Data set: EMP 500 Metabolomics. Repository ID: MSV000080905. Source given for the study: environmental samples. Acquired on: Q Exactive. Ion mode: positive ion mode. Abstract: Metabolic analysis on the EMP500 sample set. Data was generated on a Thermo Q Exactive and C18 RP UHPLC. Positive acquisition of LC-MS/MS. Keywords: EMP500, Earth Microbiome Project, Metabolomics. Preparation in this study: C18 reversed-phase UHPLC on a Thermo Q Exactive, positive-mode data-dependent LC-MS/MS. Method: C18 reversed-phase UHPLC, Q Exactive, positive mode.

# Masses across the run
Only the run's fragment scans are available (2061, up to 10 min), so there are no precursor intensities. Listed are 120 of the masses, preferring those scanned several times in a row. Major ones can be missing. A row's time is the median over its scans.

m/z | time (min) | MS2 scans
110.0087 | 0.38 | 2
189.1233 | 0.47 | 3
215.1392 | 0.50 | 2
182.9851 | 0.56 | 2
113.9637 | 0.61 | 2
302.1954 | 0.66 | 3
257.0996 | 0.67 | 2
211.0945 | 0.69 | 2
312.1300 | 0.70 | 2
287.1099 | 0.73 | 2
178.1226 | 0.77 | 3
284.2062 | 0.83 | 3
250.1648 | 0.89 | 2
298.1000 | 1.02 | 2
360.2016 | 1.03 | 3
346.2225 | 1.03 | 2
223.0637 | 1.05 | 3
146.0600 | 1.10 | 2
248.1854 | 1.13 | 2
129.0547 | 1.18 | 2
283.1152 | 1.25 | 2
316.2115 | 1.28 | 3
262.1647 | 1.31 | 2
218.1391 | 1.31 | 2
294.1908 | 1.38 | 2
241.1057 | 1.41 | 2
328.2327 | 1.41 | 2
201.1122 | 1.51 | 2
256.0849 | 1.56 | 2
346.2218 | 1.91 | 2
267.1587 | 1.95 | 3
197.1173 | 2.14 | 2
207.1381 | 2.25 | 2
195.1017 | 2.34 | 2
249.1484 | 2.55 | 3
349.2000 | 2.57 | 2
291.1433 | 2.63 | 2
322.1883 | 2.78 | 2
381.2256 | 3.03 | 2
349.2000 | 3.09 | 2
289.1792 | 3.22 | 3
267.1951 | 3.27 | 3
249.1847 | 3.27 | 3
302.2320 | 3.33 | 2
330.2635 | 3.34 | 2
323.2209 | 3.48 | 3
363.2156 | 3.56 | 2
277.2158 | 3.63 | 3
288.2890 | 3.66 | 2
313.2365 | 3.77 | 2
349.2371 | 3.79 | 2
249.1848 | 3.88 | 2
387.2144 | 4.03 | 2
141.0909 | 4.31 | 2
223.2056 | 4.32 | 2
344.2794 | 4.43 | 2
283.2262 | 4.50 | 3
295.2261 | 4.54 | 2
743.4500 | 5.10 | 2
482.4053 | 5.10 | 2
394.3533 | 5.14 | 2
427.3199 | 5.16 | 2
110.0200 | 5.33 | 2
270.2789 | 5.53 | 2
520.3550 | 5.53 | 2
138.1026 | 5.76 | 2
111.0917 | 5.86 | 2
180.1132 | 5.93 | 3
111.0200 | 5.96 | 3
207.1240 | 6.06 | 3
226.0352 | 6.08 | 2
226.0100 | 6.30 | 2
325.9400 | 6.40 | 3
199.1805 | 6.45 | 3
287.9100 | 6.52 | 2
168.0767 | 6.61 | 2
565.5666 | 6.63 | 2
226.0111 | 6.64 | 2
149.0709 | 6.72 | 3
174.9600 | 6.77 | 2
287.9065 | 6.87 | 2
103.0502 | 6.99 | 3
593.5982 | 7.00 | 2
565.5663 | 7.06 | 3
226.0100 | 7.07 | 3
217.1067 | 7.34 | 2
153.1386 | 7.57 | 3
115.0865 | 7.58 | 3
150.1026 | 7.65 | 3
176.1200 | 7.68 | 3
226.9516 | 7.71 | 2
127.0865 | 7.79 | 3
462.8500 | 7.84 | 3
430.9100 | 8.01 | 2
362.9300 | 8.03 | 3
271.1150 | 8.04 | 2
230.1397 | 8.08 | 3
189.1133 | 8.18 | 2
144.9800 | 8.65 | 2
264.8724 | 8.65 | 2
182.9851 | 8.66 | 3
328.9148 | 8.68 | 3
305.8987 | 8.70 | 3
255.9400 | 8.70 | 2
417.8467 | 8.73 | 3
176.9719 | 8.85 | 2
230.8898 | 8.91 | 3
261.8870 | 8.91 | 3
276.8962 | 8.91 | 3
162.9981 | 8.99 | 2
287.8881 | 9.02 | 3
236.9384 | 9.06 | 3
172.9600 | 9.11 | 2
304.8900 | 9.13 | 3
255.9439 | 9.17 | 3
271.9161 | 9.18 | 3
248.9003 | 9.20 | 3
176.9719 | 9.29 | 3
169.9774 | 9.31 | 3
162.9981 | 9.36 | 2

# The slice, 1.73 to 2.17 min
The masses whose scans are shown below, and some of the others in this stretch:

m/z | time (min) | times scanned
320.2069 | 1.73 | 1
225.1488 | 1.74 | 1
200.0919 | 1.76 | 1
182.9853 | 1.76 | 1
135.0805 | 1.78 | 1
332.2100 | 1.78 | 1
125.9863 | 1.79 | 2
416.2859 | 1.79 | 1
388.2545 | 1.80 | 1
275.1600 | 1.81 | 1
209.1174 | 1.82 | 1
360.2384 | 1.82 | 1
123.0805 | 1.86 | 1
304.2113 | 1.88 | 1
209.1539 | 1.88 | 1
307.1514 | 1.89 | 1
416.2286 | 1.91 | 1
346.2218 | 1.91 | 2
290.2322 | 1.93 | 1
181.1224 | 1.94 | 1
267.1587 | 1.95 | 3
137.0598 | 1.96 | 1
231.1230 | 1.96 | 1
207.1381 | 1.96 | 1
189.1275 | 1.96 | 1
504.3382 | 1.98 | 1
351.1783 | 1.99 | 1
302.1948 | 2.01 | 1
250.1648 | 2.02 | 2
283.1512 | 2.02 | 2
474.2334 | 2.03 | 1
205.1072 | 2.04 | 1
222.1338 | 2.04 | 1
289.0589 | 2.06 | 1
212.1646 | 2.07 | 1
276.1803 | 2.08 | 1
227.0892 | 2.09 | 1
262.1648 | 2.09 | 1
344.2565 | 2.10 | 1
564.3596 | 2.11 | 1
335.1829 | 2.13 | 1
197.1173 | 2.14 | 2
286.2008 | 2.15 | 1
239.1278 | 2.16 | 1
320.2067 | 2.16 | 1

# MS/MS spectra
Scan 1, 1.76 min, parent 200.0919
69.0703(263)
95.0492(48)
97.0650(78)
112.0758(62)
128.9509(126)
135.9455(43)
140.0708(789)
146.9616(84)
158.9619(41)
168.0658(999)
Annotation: Ion formula C9H14NO4+; adduct and structure open. Estimated probability 0.93.

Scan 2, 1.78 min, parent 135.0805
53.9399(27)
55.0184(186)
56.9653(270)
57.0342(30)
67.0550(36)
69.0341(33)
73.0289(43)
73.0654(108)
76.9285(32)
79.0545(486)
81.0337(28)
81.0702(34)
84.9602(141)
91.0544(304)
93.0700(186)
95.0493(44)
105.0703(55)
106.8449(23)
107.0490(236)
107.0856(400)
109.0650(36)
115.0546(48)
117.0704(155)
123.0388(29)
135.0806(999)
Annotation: Ion formula C9H11O+; adduct and structure open. Estimated probability 1.00.

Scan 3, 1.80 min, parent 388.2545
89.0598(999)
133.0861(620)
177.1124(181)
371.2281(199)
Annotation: [M+NH4]+ of C16H34O9: Octaethylene glycol, OCCOCCOCCOCCOCCOCCOCCOCCO. Estimated probability 0.90.
Possible structures for C16H34O9 [M+NH4]+ (probability):
- Octaethylene glycol, OCCOCCOCCOCCOCCOCCOCCOCCO (90%)
- not listed (10%)

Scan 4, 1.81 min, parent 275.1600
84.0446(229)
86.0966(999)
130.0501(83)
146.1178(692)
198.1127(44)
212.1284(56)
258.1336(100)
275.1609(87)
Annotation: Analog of gamma-Glutamylleucine (CC(C)CC(NC(=O)CCC(N)C(=O)O)C(=O)O); mass difference +14.0157, +CH2. Formula C12H22N2O5, [M+H]+. Most simply one more CH2 (methylated form or homolog), position undetermined.

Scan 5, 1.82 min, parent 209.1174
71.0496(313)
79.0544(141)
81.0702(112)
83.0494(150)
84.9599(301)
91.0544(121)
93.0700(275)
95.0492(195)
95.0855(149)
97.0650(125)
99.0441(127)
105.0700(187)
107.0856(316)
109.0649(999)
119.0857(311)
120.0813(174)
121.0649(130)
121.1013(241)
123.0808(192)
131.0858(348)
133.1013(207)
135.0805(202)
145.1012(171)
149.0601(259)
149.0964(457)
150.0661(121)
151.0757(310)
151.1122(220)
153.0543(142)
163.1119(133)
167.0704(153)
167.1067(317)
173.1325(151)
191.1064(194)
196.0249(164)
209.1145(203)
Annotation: The ion is best explained as C12H17O3+.

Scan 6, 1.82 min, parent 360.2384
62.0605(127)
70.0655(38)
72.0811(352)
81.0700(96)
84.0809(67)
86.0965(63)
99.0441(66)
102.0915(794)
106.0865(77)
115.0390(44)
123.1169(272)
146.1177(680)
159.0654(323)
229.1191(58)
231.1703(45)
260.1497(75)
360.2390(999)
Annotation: Likely formula C18H33NO6 ([M+H]+, ion C18H34NO6+). Estimated probability 0.96.
Possible structures for C18H33NO6 [M+H]+ (probability):
- COC(=O)CCC(=O)OC1CC(C)(C)N(OCC(C)(C)O)C(C)(C)C1 (4%)
- CC(C)(O)CON1C(C)(C)CC(OC(=O)CCCC(=O)O)CC1(C)C (3%)
- CC1(C)CC(O)CC(C)(C)N1CCOCCOC(=O)CCCC(=O)O (in silico) (3%)
- not listed (90%)

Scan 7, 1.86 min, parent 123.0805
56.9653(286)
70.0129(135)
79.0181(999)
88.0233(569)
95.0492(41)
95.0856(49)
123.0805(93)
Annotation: Likely formula C8H10O ([M+H]+, ion C8H11O+). Estimated probability 0.99.

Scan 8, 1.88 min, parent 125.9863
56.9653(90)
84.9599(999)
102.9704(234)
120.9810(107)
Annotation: Reads as calcium adduct ion (CaC3H4NO2+). Estimated probability 0.65.

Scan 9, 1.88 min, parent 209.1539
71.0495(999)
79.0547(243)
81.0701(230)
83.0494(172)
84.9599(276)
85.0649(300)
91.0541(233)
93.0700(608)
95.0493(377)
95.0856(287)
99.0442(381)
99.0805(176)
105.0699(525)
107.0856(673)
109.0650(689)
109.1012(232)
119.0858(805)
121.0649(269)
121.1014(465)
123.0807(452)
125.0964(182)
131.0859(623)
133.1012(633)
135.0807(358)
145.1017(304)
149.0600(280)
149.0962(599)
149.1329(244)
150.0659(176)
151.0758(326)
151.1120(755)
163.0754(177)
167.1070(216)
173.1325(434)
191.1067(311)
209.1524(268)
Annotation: Ion formula C13H21O2+; adduct and structure open. Estimated probability 1.00.

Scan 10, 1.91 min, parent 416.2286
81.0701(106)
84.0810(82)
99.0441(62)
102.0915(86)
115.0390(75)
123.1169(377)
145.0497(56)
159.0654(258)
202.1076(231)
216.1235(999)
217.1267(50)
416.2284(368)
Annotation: Likely formula C20H33NO8 ([M+H]+, ion C20H34NO8+). Estimated probability 0.96.

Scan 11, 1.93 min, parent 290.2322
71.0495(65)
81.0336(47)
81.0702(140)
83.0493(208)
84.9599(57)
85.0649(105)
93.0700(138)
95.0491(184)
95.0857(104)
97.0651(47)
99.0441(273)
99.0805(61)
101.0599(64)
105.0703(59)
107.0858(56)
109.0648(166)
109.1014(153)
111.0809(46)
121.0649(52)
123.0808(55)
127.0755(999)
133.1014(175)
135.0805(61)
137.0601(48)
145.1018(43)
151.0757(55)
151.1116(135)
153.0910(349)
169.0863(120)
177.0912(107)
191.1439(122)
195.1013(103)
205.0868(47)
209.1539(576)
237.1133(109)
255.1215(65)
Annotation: Ion formula probably C15H32NO4+. Estimated probability 0.74.

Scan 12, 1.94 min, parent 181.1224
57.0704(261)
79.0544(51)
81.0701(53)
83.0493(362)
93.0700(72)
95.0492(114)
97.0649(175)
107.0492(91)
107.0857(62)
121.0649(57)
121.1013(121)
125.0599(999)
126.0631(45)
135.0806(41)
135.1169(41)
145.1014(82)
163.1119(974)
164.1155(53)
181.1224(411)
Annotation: Likely formula C11H16O2 ([M+H]+, ion C11H17O2+). Estimated probability 0.93.
Possible structures for C11H16O2 [M+H]+ (probability):
- 3-methyl-1-(7-oxabicyclo[2.2.1]heptan-2-yl)but-2-en-1-one, CC(C)=CC(=O)C1CC2CCC1O2 (10%)
- 2,2-dimethyl-5,6,7,8-tetrahydro-3H-chromen-4-one, CC1(C)CC(=O)C2=C(CCCC2)O1 (6%)
- CC(C)=CC(=O)CC1CCCC1=O (in silico) (3%)
- not listed (81%)

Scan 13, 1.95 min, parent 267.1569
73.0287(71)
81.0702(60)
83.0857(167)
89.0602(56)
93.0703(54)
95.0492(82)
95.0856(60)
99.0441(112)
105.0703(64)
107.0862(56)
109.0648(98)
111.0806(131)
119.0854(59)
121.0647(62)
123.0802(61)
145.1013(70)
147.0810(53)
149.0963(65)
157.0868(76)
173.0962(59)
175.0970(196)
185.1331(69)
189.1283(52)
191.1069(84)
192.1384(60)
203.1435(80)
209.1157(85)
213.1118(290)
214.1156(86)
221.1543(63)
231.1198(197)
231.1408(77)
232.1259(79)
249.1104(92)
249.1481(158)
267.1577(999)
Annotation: Likely formula C13H24O4 ([M+Na]+, ion C13H24NaO4+). Estimated probability 0.78.

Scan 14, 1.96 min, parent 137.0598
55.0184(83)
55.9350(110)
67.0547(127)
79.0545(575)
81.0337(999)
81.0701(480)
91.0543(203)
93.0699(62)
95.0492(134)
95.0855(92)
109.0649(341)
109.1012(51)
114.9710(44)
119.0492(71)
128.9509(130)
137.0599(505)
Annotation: Ion formula C8H9O2+; adduct and structure open. Estimated probability 1.00.

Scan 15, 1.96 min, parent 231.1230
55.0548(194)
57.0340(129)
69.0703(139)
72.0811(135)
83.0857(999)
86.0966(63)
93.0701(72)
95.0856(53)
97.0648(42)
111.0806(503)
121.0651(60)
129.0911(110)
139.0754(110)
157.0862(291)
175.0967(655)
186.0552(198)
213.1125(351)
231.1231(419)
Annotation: Ion formula C11H19O5+; adduct and structure open. Estimated probability 1.00.

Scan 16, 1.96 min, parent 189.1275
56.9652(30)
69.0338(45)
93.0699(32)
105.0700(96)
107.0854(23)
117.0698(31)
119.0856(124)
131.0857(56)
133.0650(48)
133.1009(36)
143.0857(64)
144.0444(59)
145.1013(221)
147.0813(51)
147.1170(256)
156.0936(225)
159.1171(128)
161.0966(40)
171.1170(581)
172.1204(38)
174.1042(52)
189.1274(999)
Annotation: Ion formula C13H17O+; adduct and structure open. Estimated probability 1.00.

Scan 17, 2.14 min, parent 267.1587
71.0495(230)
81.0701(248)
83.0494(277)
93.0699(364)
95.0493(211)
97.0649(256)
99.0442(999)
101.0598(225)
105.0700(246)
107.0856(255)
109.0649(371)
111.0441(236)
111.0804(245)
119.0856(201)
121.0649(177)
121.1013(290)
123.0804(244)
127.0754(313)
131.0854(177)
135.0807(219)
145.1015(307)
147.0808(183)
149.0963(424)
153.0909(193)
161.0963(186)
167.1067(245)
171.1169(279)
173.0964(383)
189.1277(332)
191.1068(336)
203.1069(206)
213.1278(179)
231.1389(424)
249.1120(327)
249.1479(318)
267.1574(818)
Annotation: Ion formula C15H23O4+; adduct and structure open. Estimated probability 1.00.

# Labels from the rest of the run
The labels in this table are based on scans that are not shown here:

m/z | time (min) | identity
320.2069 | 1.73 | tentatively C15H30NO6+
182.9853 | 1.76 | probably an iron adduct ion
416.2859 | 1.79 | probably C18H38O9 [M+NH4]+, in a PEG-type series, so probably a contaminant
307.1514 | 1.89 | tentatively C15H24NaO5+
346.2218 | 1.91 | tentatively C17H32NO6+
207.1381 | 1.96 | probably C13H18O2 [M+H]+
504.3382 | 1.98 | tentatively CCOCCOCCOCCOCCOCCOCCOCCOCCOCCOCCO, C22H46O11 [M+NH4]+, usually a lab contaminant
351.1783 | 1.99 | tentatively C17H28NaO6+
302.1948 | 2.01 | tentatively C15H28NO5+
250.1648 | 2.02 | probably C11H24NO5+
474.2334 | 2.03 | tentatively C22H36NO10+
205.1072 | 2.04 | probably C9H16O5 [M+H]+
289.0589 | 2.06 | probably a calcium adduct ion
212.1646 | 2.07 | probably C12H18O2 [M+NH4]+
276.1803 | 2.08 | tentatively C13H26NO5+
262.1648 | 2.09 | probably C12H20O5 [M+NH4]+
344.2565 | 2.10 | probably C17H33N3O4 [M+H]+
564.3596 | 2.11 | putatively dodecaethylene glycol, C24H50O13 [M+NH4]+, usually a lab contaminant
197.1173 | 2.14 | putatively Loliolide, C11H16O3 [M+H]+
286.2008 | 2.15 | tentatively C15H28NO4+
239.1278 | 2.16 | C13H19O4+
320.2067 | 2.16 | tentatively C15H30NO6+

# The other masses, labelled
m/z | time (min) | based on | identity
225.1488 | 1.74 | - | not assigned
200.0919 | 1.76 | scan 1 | C9H14NO4+
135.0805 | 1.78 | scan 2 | C9H11O+
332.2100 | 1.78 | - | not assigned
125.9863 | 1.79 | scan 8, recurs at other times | probably a calcium adduct ion (perhaps background, or a peak's tail)
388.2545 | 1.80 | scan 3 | Octaethylene glycol, C16H34O9 [M+NH4]+, usually a lab contaminant
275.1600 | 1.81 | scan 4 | probably C12H22N2O5 [M+H]+
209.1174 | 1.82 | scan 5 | C12H17O3+
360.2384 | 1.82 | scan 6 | probably C18H33NO6 [M+H]+
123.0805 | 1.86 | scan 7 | probably C8H10O [M+H]+
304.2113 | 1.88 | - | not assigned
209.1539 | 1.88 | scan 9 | C13H21O2+
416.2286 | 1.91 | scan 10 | probably C20H33NO8 [M+H]+
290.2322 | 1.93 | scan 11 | tentatively C15H32NO4+
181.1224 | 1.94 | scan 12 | probably C11H16O2 [M+H]+
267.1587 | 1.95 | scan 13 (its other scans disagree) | probably C13H24O4 [M+Na]+
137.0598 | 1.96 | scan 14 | C8H9O2+
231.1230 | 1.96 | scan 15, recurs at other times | C11H19O5+ (perhaps background, or a peak's tail)
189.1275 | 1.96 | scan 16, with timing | probably [M+H-H2O]+ of the molecule that gives 207.1381 (C13H18O2)
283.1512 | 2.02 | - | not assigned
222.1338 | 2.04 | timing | probably [M+NH4]+ of the molecule that gives 205.1072 (C9H16O5)
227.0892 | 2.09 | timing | probably [M+Na]+ of the molecule that gives 205.1072 (C9H16O5)
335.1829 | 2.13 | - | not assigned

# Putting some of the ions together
- At 1.96 min, 2 masses probably come from one molecule, C13H18O2: 207.1381 [M+H]+ and 189.1275 [M+H-H2O]+.
- At 2.04 min, 3 masses probably come from one molecule, C9H16O5: 205.1072 [M+H]+, 227.0892 [M+Na]+ and 222.1338 [M+NH4]+.